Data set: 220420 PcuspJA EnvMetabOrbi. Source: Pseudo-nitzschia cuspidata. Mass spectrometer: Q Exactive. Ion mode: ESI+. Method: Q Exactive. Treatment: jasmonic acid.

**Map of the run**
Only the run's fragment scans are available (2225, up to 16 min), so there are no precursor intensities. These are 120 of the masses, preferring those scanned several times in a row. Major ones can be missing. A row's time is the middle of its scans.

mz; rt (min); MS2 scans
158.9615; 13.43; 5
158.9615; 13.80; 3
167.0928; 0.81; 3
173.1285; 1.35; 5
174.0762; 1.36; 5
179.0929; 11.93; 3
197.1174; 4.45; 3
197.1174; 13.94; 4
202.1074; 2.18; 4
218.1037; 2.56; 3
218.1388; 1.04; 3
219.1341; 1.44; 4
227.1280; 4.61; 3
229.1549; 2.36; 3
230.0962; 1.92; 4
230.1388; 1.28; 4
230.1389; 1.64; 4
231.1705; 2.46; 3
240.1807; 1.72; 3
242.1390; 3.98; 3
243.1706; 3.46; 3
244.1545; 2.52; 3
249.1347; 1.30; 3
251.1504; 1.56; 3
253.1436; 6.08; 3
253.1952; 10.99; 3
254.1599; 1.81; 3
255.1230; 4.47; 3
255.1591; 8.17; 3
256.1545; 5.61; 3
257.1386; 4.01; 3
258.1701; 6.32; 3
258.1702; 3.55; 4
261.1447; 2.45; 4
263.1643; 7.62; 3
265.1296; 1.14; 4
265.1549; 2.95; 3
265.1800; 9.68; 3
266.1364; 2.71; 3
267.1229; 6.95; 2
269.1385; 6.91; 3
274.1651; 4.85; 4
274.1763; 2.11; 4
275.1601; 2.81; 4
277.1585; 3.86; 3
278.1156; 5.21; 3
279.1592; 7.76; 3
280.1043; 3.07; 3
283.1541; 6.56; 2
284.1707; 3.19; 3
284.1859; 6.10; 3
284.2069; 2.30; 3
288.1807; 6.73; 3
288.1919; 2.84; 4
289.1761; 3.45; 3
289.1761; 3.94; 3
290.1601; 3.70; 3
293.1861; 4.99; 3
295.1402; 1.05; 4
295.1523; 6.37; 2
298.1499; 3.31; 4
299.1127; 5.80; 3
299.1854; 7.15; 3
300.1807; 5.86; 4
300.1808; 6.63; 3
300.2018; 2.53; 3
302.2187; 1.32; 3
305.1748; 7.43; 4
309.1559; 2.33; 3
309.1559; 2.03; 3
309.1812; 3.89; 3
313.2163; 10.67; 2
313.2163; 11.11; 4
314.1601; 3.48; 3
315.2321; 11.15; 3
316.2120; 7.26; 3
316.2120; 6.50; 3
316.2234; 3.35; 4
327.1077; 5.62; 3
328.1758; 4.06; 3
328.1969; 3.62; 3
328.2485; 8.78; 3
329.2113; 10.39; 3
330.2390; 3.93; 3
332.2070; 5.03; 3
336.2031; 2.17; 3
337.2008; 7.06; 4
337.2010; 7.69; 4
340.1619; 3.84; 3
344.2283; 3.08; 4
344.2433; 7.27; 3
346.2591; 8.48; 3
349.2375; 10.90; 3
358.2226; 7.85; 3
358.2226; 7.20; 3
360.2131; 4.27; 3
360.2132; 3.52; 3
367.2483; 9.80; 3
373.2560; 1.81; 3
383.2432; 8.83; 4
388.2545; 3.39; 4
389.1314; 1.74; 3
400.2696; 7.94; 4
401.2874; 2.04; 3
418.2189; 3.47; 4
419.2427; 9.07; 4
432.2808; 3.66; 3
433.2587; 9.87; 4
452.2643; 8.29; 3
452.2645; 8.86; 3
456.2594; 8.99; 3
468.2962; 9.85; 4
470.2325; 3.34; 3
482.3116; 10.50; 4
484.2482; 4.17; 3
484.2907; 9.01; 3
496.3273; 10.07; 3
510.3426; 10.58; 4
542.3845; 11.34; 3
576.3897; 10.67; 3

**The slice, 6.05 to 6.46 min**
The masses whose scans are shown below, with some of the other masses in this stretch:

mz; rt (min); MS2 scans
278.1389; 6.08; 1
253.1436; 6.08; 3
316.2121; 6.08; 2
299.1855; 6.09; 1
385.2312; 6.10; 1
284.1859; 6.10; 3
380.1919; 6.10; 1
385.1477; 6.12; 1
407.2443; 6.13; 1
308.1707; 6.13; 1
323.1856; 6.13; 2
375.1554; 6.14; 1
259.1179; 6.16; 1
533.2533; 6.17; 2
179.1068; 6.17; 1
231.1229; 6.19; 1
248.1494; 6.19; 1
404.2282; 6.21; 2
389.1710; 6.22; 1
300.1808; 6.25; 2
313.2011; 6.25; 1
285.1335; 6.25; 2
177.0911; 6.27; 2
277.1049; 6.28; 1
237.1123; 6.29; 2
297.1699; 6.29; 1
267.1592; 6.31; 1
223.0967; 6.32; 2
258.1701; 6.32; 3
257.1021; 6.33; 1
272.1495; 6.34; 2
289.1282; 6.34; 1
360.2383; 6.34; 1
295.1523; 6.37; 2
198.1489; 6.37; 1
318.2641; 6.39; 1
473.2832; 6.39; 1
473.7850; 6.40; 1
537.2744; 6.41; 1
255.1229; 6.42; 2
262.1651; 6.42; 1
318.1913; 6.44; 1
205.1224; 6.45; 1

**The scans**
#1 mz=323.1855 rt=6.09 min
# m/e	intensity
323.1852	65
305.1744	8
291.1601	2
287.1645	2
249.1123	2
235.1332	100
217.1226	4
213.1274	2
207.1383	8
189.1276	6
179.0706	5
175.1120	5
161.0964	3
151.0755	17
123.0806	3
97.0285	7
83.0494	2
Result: Ion formula C18H27O5+; adduct and structure open.
Annotated peaks: m/z 97.0285 C5H5O2+; m/z 151.0755 C9H11O2+ (C9H16O3 lost); m/z 175.1120 C12H15O+ (C6H12O4 lost); m/z 179.0706 C10H11O3+ (C8H16O2 lost); m/z 189.1276 C13H17O+ (C5H10O4 lost); m/z 207.1383 C13H19O2+ (C5H8O3 lost); m/z 217.1226 C14H17O2+ (C4H10O3 lost); m/z 235.1332 C14H19O3+ (C4H8O2 lost); m/z 305.1744 C18H25O4+ (H2O lost); m/z 323.1852 C18H27O5+ (precursor)

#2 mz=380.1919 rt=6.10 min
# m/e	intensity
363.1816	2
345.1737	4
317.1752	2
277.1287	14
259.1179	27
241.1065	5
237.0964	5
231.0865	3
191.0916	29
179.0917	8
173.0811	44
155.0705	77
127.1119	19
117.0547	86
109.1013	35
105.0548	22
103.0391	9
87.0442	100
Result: Tentatively CC(O)CC(=O)OC(C)CC(=O)OC(C)CC(=O)OC(C)CC(=O)O (C16H26O9, [M+NH4]+). Class: Carboxylic acids and derivatives.
Annotated peaks: m/z 87.0442 C4H7O2+; m/z 103.0391 C4H7O3+; m/z 105.0548 C4H9O3+; m/z 109.1013 C8H13+; m/z 117.0547 C5H9O3+; m/z 127.1119 C8H15O+; m/z 155.0705 C8H11O3+; m/z 173.0811 C8H13O4+; m/z 179.0917 C7H15O5+; m/z 191.0916 C8H15O5+ (C8H15NO4 lost); m/z 237.0964 C9H17O7+ (C7H13NO2 lost); m/z 259.1179 C12H19O6+ (C4H11NO3 lost); m/z 277.1287 C12H21O7+ (C4H9NO2 lost)
Candidates for C16H26O9 [M+NH4]+, with the chance of each: CC(O)CC(=O)OC(C)CC(=O)OC(C)CC(=O)OC(C)CC(=O)O (0.67); none of these (0.33)

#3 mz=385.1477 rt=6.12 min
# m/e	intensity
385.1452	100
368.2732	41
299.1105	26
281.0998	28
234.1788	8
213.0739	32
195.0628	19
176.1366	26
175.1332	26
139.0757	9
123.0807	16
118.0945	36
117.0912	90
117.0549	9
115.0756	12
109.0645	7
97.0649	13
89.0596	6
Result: Elutes with scan 2, and together they fit one molecule, C16H26O9, as [M+NH4]+ there and [M+Na]+ here. Tentatively CC(O)CC(=O)OC(C)CC(=O)OC(C)CC(=O)OC(C)CC(=O)O (C16H26O9, [M+Na]+). Class: Carboxylic acids and derivatives. Another ion of the same compound would help confirm this.
Annotated peaks: m/z 89.0596 C4H9O2+; m/z 97.0649 C6H9O+; m/z 109.0645 C7H9O+; m/z 115.0756 C6H11O2+; m/z 117.0549 C5H9O3+; m/z 117.0912 C6H13O2+; m/z 139.0757 C8H11O2+; m/z 175.1332 C9H19O3+; m/z 195.0628 C8H12NaO4+ (C8H14O5 lost); m/z 213.0739 C8H14NaO5+ (C8H12O4 lost); m/z 281.0998 C12H18NaO6+ (C4H8O3 lost); m/z 299.1105 C12H20NaO7+ (C4H6O2 lost); m/z 385.1452 C16H26NaO9+ (precursor)

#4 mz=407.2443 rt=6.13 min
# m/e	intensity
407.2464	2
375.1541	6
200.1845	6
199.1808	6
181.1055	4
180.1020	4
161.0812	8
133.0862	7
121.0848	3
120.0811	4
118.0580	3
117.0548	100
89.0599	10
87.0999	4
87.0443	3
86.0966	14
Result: Small ions: 161.0812 C7H13O4+, 117.0548 C5H9O3+, 89.0599 C4H9O2+, 86.0966 C5H12N+. No confident formula. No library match.

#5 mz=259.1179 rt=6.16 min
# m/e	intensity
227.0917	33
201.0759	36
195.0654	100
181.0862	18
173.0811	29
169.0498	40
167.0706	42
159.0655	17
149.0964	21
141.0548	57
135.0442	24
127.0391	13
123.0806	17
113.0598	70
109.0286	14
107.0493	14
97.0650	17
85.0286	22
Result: Ion formula C12H19O6+; adduct and structure open.
Annotated peaks: m/z 85.0286 C4H5O2+ (C8H14O4 lost); m/z 97.0650 C6H9O+ (C6H10O5 lost); m/z 107.0493 C7H7O+ (C5H12O5 lost); m/z 109.0286 C6H5O2+ (C6H14O4 lost); m/z 113.0598 C6H9O2+ (C6H10O4 lost); m/z 127.0391 C6H7O3+ (C6H12O3 lost); m/z 135.0442 C8H7O2+; m/z 141.0548 C7H9O3+ (C5H10O3 lost); m/z 149.0964 C10H13O+ (C2H6O5 lost); m/z 159.0655 C7H11O4+ (C5H8O2 lost); m/z 167.0706 C9H11O3+ (C3H8O3 lost); m/z 169.0498 C8H9O4+ (C4H10O2 lost); m/z 173.0811 C8H13O4+ (C4H6O2 lost); m/z 181.0862 C10H13O3+ (C2H6O3 lost); m/z 195.0654 C10H11O4+; m/z 201.0759 C9H13O5+ (C3H6O lost); m/z 227.0917 C11H15O5+ (CH4O lost)

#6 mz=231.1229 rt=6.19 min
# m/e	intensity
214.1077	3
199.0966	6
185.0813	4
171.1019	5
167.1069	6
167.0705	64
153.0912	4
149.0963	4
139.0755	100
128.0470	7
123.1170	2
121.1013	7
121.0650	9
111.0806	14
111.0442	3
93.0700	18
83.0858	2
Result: Ion C11H19O5+, likely [M+H]+ of C11H18O5; structure open.
Annotated peaks: m/z 93.0700 C7H9+ (C4H10O5 lost); m/z 111.0806 C7H11O+ (C4H8O4 lost); m/z 121.0650 C8H9O+; m/z 139.0755 C8H11O2+ (C3H8O3 lost); m/z 167.0705 C9H11O3+; m/z 167.1069 C10H15O2+ (CH2O2 + H2O lost); m/z 171.1019 C9H15O3+ (C2H4O2 lost); m/z 199.0966 C10H15O4+ (CH4O lost)
Candidates for C11H18O5 [M+H]+, with the chance of each: dimethyl 4-oxononanedioate, COC(=O)CCCCC(=O)CCC(=O)OC (0.18); none of these (0.82)

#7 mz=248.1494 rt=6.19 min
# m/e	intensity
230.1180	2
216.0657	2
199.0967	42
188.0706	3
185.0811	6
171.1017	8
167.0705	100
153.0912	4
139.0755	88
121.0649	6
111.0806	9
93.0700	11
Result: Comes out with scan 6, and together they fit one molecule, C11H18O5, as [M+H]+ there and [M+NH4]+ here. That would make the ion C11H22NO5+.
Annotated peaks: m/z 93.0700 C7H9+; m/z 111.0806 C7H11O+ (C4H11NO4 lost); m/z 121.0649 C8H9O+; m/z 139.0755 C8H11O2+; m/z 167.0705 C9H11O3+; m/z 171.1017 C9H15O3+ (C2H7NO2 lost); m/z 185.0811 C9H13O4+; m/z 199.0967 C10H15O4+

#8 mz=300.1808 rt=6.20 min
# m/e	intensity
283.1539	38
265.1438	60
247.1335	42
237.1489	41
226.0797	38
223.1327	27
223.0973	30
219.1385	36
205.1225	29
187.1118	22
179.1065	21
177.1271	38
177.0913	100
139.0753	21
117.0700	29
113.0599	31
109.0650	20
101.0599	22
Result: Ion C15H26NO5+, likely [M+NH4]+ of C15H22O5; structure open.
Annotated peaks: m/z 101.0599 C5H9O2+ (C10H17NO3 lost); m/z 109.0650 C7H9O+ (C8H17NO4 lost); m/z 113.0599 C6H9O2+ (C9H17NO3 lost); m/z 117.0700 C9H9+; m/z 139.0753 C8H11O2+ (C7H15NO3 lost); m/z 177.1271 C12H17O+ (C3H9NO4 lost); m/z 179.1065 C11H15O2+ (C4H11NO3 lost); m/z 187.1118 C13H15O+; m/z 205.1225 C13H17O2+; m/z 219.1385 C14H19O2+; m/z 223.0973 C12H15O4+; m/z 223.1327 C13H19O3+ (C2H7NO2 lost); m/z 237.1489 C14H21O3+ (CH5NO2 lost); m/z 247.1335 C15H19O3+ (2 H2O + NH3 lost); m/z 265.1438 C15H21O4+ (H2O + NH3 lost); m/z 283.1539 C15H23O5+ (NH3 lost)

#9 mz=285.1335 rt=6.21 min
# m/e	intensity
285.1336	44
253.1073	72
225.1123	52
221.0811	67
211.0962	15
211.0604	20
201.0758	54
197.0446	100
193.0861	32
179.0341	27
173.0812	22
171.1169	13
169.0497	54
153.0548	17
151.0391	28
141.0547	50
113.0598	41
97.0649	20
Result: Ion C14H21O6+, likely [M+H]+ of C14H20O6; structure open.
Annotated peaks: m/z 97.0649 C6H9O+ (C8H12O5 lost); m/z 113.0598 C6H9O2+ (C8H12O4 lost); m/z 141.0547 C7H9O3+ (C7H12O3 lost); m/z 151.0391 C8H7O3+ (C6H14O3 lost); m/z 153.0548 C8H9O3+ (C6H12O3 lost); m/z 169.0497 C8H9O4+ (C6H12O2 lost); m/z 171.1169 C13H15+; m/z 173.0812 C8H13O4+ (C6H8O2 lost); m/z 193.0861 C11H13O3+ (C3H8O3 lost); m/z 197.0446 C9H9O5+ (C5H12O lost); m/z 201.0758 C9H13O5+ (C5H8O lost); m/z 211.0604 C10H11O5+ (C4H10O lost); m/z 211.0962 C11H15O4+ (C3H6O2 lost); m/z 221.0811 C12H13O4+; m/z 225.1123 C12H17O4+ (C2H4O2 lost); m/z 253.1073 C13H17O5+ (CH4O lost); m/z 285.1336 C14H21O6+ (precursor)

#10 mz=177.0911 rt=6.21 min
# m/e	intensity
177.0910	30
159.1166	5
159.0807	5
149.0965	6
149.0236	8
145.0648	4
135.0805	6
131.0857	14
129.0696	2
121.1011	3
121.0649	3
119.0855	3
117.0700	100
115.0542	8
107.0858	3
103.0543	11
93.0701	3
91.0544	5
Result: Ion formula C11H13O2+; adduct and structure open.
Annotated peaks: m/z 91.0544 C7H7+ (C4H6O2 lost); m/z 103.0543 C8H7+ (C3H6O2 lost); m/z 115.0542 C9H7+ (C2H6O2 lost); m/z 117.0700 C9H9+ (C2H4O2 lost); m/z 135.0805 C9H11O+ (C2H2O lost); m/z 145.0648 C10H9O+ (CH4O lost); m/z 149.0965 C10H13O+ (CO lost); m/z 159.0807 C11H11O+ (H2O lost); m/z 177.0910 C11H13O2+ (precursor)

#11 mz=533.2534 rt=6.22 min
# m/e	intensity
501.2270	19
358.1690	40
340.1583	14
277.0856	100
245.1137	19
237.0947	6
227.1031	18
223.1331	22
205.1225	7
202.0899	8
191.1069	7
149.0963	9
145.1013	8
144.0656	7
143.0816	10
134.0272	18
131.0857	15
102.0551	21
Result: Mass differences fit CH4O to 501.2270. Candidate ion formulas, none certain: C24H41N2O9S+ 0.51. Assuming C24H41N2O9S+: peaks explained: 501.2270 C23H37N2O8S+, 358.1690 C17H28NO5S+, 340.1583 C17H26NO4S+, 245.1137 C10H17N2O5+, 237.0947 C13H17O2S+, 227.1031 C10H15N2O4+, 223.1331 C13H19O3+, 205.1225 C13H17O2+, 202.0899 C9H16NO2S+, 191.1069 C12H15O2+, 149.0963 C10H13O+, 145.1013 C11H13+, 144.0656 C6H10NO3+, 143.0816 C6H11N2O2+, 134.0272 C4H8NO2S+, 102.0551 C4H8NO2+. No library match.

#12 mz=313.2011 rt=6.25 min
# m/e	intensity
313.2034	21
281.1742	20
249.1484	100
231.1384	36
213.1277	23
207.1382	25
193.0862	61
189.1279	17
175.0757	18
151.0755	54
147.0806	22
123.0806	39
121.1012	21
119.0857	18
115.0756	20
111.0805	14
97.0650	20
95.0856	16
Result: Ion formula C17H29O5+; adduct and structure open.
Annotated peaks: m/z 95.0856 C7H11+; m/z 97.0650 C6H9O+; m/z 111.0805 C7H11O+; m/z 115.0756 C6H11O2+ (C11H18O3 lost); m/z 119.0857 C9H11+ (C8H18O5 lost); m/z 147.0806 C10H11O+; m/z 151.0755 C9H11O2+ (C8H18O3 lost); m/z 207.1382 C13H19O2+ (C4H10O3 lost); m/z 213.1277 C15H17O+; m/z 231.1384 C15H19O2+; m/z 249.1484 C15H21O3+; m/z 281.1742 C16H25O4+ (CH4O lost); m/z 313.2034 C17H29O5+ (precursor)

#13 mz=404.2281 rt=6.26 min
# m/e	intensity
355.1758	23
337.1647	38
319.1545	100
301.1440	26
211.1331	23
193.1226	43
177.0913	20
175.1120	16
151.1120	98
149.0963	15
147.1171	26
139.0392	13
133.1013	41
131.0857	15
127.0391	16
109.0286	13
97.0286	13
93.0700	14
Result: Ion C19H34NO8+, likely [M+NH4]+ of C19H30O8; structure open. Class: Fatty Acyls.
Annotated peaks: m/z 93.0700 C7H9+; m/z 97.0286 C5H5O2+; m/z 109.0286 C6H5O2+; m/z 127.0391 C6H7O3+; m/z 139.0392 C7H7O3+; m/z 147.1171 C11H15+; m/z 149.0963 C10H13O+; m/z 151.1120 C10H15O+; m/z 175.1120 C12H15O+; m/z 177.0913 C11H13O2+; m/z 193.1226 C12H17O2+; m/z 211.1331 C12H19O3+ (C7H15NO5 lost); m/z 301.1440 C18H21O4+; m/z 319.1545 C18H23O5+; m/z 337.1647 C18H25O6+; m/z 355.1758 C18H27O7+
Candidates for C19H30O8 [M+NH4]+, with the chance of each: CCC=CCC1C(=O)CCC1CC(=O)OCC1OC(OC)C(O)C(O)C1O (in silico) (0.16); none of these (0.84)

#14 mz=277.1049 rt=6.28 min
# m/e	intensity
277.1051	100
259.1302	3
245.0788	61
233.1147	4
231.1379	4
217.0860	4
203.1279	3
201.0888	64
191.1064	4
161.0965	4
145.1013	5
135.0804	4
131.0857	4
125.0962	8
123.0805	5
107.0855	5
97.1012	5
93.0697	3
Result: Ion C13H18NaO5+, likely [M+Na]+ of C13H18O5; structure open.
Annotated peaks: m/z 93.0697 C7H9+ (C6H9NaO5 lost); m/z 97.1012 C7H13+ (C6H5NaO5 lost); m/z 107.0855 C8H11+ (C5H7NaO5 lost); m/z 125.0962 C8H13O+ (C5H5NaO4 lost); m/z 135.0804 C9H11O+ (C4H7NaO4 lost); m/z 145.1013 C11H13+ (C2H5NaO5 lost); m/z 161.0965 C11H13O+ (C2H5NaO4 lost); m/z 191.1064 C12H15O2+ (CH3NaO3 lost); m/z 201.0888 C11H14NaO2+ (C2H4O3 lost); m/z 217.0860 C13H13O3+; m/z 233.1147 C12H18NaO3+ (CO2 lost); m/z 245.0788 C12H14NaO4+ (CH4O lost); m/z 277.1051 C13H18NaO5+ (precursor)

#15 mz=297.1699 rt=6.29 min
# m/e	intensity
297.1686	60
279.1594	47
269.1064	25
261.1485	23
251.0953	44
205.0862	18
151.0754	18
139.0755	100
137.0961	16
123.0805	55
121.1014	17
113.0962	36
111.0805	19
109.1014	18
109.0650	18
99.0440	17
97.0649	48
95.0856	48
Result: Ion formula C16H25O5+; adduct and structure open.
Annotated peaks: m/z 95.0856 C7H11+; m/z 97.0649 C6H9O+; m/z 99.0440 C5H7O2+ (C11H18O3 lost); m/z 109.0650 C7H9O+ (C9H16O4 lost); m/z 109.1014 C8H13+ (C8H12O5 lost); m/z 111.0805 C7H11O+ (C9H14O4 lost); m/z 113.0962 C7H13O+ (C9H12O4 lost); m/z 137.0961 C9H13O+ (C7H12O4 lost); m/z 139.0755 C8H11O2+ (C8H14O3 lost); m/z 151.0754 C9H11O2+ (C7H14O3 lost); m/z 261.1485 C16H21O3+ (2 H2O lost); m/z 279.1594 C16H23O4+ (H2O lost); m/z 297.1686 C16H25O5+ (precursor)

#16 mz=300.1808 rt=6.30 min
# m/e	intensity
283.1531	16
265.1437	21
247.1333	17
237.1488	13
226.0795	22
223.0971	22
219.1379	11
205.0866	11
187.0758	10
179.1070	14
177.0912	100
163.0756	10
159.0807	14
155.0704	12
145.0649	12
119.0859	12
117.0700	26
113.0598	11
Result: Ion C15H26NO5+, likely [M+NH4]+ of C15H22O5; structure open.
Annotated peaks: m/z 113.0598 C6H9O2+ (C9H17NO3 lost); m/z 117.0700 C9H9+; m/z 119.0859 C9H11+ (C6H15NO5 lost); m/z 145.0649 C10H9O+; m/z 155.0704 C8H11O3+ (C7H15NO2 lost); m/z 159.0807 C11H11O+; m/z 163.0756 C10H11O2+; m/z 179.1070 C11H15O2+ (C4H11NO3 lost); m/z 187.0758 C12H11O2+; m/z 205.0866 C12H13O3+; m/z 219.1379 C14H19O2+; m/z 223.0971 C12H15O4+; m/z 237.1488 C14H21O3+ (CH5NO2 lost); m/z 247.1333 C15H19O3+ (2 H2O + NH3 lost); m/z 265.1437 C15H21O4+ (H2O + NH3 lost)

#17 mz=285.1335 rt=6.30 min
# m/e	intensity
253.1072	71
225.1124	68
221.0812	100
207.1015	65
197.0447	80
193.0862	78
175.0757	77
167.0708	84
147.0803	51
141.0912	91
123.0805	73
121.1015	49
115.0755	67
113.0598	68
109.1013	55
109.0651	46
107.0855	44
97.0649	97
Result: Ion C14H21O6+, likely [M+H]+ of C14H20O6; structure open.
Annotated peaks: m/z 97.0649 C6H9O+ (C8H12O5 lost); m/z 107.0855 C8H11+ (C6H10O6 lost); m/z 109.0651 C7H9O+ (C7H12O5 lost); m/z 109.1013 C8H13+ (C6H8O6 lost); m/z 113.0598 C6H9O2+ (C8H12O4 lost); m/z 115.0755 C6H11O2+ (C8H10O4 lost); m/z 141.0912 C8H13O2+ (C6H8O4 lost); m/z 147.0803 C10H11O+ (C4H10O5 lost); m/z 167.0708 C9H11O3+ (C5H10O3 lost); m/z 175.0757 C11H11O2+; m/z 193.0862 C11H13O3+ (C3H8O3 lost); m/z 197.0447 C9H9O5+ (C5H12O lost); m/z 207.1015 C12H15O3+ (C2H6O3 lost); m/z 221.0812 C12H13O4+; m/z 225.1124 C12H17O4+ (C2H4O2 lost); m/z 253.1072 C13H17O5+ (CH4O lost)

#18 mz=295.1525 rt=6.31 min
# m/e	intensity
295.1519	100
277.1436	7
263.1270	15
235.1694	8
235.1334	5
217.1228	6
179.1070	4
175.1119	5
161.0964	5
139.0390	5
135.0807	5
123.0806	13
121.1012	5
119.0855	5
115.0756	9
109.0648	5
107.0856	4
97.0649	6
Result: Mass differences fit CH4O to 263.1270. Small ions: 139.0390 C7H7O3+, 135.0807 C9H11O+, 119.0855 C9H11+, 115.0756 C6H11O2+, 109.0648 C7H9O+, 107.0856 C8H11+, 97.0649 C6H9O+. No confident formula. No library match.

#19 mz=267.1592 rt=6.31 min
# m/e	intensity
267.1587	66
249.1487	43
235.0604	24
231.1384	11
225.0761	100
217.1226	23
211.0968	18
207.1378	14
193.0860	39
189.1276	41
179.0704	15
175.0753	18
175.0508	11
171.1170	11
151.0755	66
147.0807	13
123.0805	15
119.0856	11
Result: Ion formula C15H23O4+; adduct and structure open.
Annotated peaks: m/z 119.0856 C9H11+ (C6H12O4 lost); m/z 147.0807 C10H11O+ (C5H12O3 lost); m/z 151.0755 C9H11O2+ (C6H12O2 lost); m/z 171.1170 C13H15+; m/z 179.0704 C10H11O3+ (C5H12O lost); m/z 189.1276 C13H17O+ (C2H6O3 lost); m/z 193.0860 C11H13O3+ (C4H10O lost); m/z 207.1378 C13H19O2+ (C2H4O2 lost); m/z 211.0968 C11H15O4+ (C4H8 lost); m/z 217.1226 C14H17O2+; m/z 231.1384 C15H19O2+ (2 H2O lost); m/z 249.1487 C15H21O3+ (H2O lost); m/z 267.1587 C15H23O4+ (precursor)

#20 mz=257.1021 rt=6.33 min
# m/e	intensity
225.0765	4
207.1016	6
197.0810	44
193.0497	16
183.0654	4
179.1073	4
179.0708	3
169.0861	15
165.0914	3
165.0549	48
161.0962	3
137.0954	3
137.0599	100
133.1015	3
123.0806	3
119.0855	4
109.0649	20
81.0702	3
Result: Ion C12H17O6+, likely [M+H]+ of C12H16O6; structure open.
Annotated peaks: m/z 109.0649 C7H9O+ (C5H8O5 lost); m/z 119.0855 C9H11+ (C3H6O6 lost); m/z 137.0599 C8H9O2+ (C4H8O4 lost); m/z 165.0549 C9H9O3+ (C3H8O3 lost); m/z 169.0861 C9H13O3+ (C3H4O3 lost); m/z 179.1073 C11H15O2+ (CH2O4 lost); m/z 183.0654 C9H11O4+ (C3H6O2 lost); m/z 193.0497 C10H9O4+; m/z 197.0810 C10H13O4+ (C2H4O2 lost); m/z 225.0765 C11H13O5+ (CH4O lost)

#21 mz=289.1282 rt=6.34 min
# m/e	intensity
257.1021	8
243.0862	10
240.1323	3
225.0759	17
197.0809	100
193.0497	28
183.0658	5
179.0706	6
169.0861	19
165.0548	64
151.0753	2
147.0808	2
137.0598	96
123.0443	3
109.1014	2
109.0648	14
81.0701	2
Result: Ion C13H21O7+, likely [M+H]+ of C13H20O7; structure open.
Annotated peaks: m/z 109.0648 C7H9O+ (C6H12O6 lost); m/z 137.0598 C8H9O2+ (C5H12O5 lost); m/z 169.0861 C9H13O3+ (C4H8O4 lost); m/z 179.0706 C10H11O3+; m/z 183.0658 C9H11O4+ (C4H10O3 lost); m/z 193.0497 C10H9O4+; m/z 197.0809 C10H13O4+ (C3H8O3 lost); m/z 225.0759 C11H13O5+; m/z 243.0862 C11H15O6+ (C2H6O lost); m/z 257.1021 C12H17O6+ (CH4O lost)

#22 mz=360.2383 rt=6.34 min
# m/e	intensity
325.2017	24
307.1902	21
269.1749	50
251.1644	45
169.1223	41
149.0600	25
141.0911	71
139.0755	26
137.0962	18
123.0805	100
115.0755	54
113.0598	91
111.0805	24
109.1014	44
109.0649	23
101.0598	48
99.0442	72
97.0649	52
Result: Ion formula C18H34NO6+; adduct and structure open.
Annotated peaks: m/z 97.0649 C6H9O+; m/z 99.0442 C5H7O2+; m/z 101.0598 C5H9O2+; m/z 109.0649 C7H9O+; m/z 109.1014 C8H13+; m/z 111.0805 C7H11O+; m/z 113.0598 C6H9O2+; m/z 115.0755 C6H11O2+; m/z 137.0962 C9H13O+; m/z 139.0755 C8H11O2+; m/z 141.0911 C8H13O2+; m/z 149.0600 C9H9O2+; m/z 169.1223 C10H17O2+ (C8H17NO4 lost); m/z 251.1644 C15H23O3+; m/z 269.1749 C15H25O4+ (C3H9NO2 lost); m/z 307.1902 C18H27O4+ (2 H2O + NH3 lost); m/z 325.2017 C18H29O5+ (H2O + NH3 lost)

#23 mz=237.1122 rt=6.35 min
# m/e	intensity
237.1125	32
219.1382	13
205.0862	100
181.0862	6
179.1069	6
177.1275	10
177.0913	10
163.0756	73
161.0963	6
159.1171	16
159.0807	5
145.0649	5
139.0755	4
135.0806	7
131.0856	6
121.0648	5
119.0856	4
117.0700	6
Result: Ion formula C13H17O4+; adduct and structure open.
Annotated peaks: m/z 117.0700 C9H9+ (C4H8O4 lost); m/z 119.0856 C9H11+ (C4H6O4 lost); m/z 121.0648 C8H9O+ (C5H8O3 lost); m/z 135.0806 C9H11O+ (C4H6O3 lost); m/z 139.0755 C8H11O2+ (C5H6O2 lost); m/z 145.0649 C10H9O+ (C3H8O3 lost); m/z 159.0807 C11H11O+ (C2H6O3 lost); m/z 159.1171 C12H15+ (CH2O4 lost); m/z 161.0963 C11H13O+ (C2H4O3 lost); m/z 163.0756 C10H11O2+ (C3H6O2 lost); m/z 177.0913 C11H13O2+ (C2H4O2 lost); m/z 179.1069 C11H15O2+ (C2H2O2 lost); m/z 181.0862 C10H13O3+ (C3H4O lost); m/z 205.0862 C12H13O3+ (CH4O lost); m/z 237.1125 C13H17O4+ (precursor)

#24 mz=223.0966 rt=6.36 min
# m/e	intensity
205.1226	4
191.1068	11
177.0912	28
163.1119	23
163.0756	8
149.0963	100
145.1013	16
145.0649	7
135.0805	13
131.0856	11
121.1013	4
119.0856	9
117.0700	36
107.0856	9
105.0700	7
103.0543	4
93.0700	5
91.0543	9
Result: Ion formula C12H15O4+; adduct and structure open.
Annotated peaks: m/z 91.0543 C7H7+ (C5H8O4 lost); m/z 93.0700 C7H9+ (C5H6O4 lost); m/z 105.0700 C8H9+ (C4H6O4 lost); m/z 107.0856 C8H11+ (C4H4O4 lost); m/z 117.0700 C9H9+ (C3H6O4 lost); m/z 119.0856 C9H11+ (C3H4O4 lost); m/z 135.0805 C9H11O+ (C3H4O3 lost); m/z 145.0649 C10H9O+ (C2H6O3 lost); m/z 145.1013 C11H13+ (CH2O4 lost); m/z 149.0963 C10H13O+ (C2H2O3 lost); m/z 163.0756 C10H11O2+ (C2H4O2 lost); m/z 177.0912 C11H13O2+ (CH2O2 lost)

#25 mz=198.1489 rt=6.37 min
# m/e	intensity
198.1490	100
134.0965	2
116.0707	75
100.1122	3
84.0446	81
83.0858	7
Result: Ion formula C11H20NO2+; adduct and structure open.
Annotated peaks: m/z 83.0858 C6H11+ (C5H9NO2 lost); m/z 84.0446 C4H6NO+ (C7H14O lost); m/z 116.0707 C5H10NO2+ (C6H10 lost); m/z 198.1490 C11H20NO2+ (precursor)

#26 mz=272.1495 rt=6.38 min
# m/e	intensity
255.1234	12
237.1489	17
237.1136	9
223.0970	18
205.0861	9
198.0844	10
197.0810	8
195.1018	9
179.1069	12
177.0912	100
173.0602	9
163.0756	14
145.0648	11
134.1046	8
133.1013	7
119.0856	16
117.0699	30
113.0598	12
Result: Appears at about the same time as scan 14, and together they fit one molecule, C13H18O5, as [M+Na]+ there and [M+NH4]+ here. That would make the ion C13H22NO5+.
Annotated peaks: m/z 113.0598 C6H9O2+ (C7H13NO3 lost); m/z 117.0699 C9H9+; m/z 119.0856 C9H11+ (C4H11NO5 lost); m/z 145.0648 C10H9O+; m/z 163.0756 C10H11O2+; m/z 173.0602 C11H9O2+; m/z 177.0912 C11H13O2+; m/z 179.1069 C11H15O2+ (C2H7NO3 lost); m/z 195.1018 C11H15O3+ (C2H7NO2 lost); m/z 197.0810 C10H13O4+ (C3H9NO lost); m/z 205.0861 C12H13O3+; m/z 223.0970 C12H15O4+; m/z 255.1234 C13H19O5+ (NH3 lost)

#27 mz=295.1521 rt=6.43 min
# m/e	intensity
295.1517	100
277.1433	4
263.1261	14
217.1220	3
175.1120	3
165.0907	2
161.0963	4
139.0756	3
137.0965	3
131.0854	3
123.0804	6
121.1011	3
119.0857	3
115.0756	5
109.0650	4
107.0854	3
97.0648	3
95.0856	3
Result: Mass differences fit CH4O to 263.1261. Small ions: 139.0756 C8H11O2+, 137.0965 C9H13O+, 119.0857 C9H11+, 115.0756 C6H11O2+, 109.0650 C7H9O+, 107.0854 C8H11+, 97.0648 C6H9O+, 95.0856 C7H11+. Candidate ion formulas, none certain: C14H24NaO5+ 0.25. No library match.

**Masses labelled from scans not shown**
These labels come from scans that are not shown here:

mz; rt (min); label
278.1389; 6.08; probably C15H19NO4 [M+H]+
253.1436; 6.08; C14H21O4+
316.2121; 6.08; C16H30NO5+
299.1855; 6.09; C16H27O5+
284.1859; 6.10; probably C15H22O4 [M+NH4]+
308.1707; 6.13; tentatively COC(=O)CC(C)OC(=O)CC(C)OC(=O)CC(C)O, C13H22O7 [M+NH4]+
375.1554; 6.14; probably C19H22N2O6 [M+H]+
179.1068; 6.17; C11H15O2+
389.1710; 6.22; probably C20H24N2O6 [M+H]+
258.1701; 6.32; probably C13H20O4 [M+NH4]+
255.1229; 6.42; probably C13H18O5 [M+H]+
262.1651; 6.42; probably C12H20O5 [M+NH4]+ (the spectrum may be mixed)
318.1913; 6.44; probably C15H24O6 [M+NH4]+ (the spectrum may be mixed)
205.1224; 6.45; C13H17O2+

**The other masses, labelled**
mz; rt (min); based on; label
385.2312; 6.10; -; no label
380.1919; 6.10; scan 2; tentatively CC(O)CC(=O)OC(C)CC(=O)OC(C)CC(=O)OC(C)CC(=O)O, C16H26O9 [M+NH4]+
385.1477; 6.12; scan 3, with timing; probably [M+Na]+ of the molecule that gives 380.1919 (C16H26O9)
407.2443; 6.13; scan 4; no label
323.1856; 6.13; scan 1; C18H27O5+
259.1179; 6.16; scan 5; C12H19O6+
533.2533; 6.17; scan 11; no label
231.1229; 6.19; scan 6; probably C11H18O5 [M+H]+
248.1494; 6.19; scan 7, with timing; probably [M+NH4]+ of the molecule that gives 231.1229 (C11H18O5)
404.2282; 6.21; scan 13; probably C19H30O8 [M+NH4]+
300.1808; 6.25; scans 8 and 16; probably C15H22O5 [M+NH4]+
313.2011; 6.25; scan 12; C17H29O5+
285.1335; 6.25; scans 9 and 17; probably C14H20O6 [M+H]+
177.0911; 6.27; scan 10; C11H13O2+
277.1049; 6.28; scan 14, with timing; probably [M+Na]+ of the molecule that gives 272.1495 (C13H18O5)
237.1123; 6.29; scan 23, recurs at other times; C13H17O4+ (perhaps background, or a peak's tail)
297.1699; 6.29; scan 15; C16H25O5+
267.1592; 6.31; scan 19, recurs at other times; C15H23O4+ (perhaps background, or a peak's tail)
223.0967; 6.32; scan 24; C12H15O4+
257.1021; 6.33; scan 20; probably C12H16O6 [M+H]+
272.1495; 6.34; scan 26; probably C13H18O5 [M+NH4]+
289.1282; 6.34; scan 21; probably C13H20O7 [M+H]+
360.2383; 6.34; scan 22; C18H34NO6+
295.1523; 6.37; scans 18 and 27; no label
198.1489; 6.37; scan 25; C11H20NO2+
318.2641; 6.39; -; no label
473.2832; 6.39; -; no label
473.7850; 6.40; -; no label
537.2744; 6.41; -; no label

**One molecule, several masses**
- At 6.10 min, 2 masses probably come from one molecule, tentatively CC(O)CC(=O)OC(C)CC(=O)OC(C)CC(=O)OC(C)CC(=O)O (C16H26O9): 380.1919 [M+NH4]+ and 385.1477 [M+Na]+.
- At 6.19 min, 2 masses probably come from one molecule, C11H18O5: 231.1229 [M+H]+ and 248.1494 [M+NH4]+.
- At 6.34 min, 2 masses probably come from one molecule, C13H18O5: 272.1495 [M+NH4]+ and 277.1049 [M+Na]+.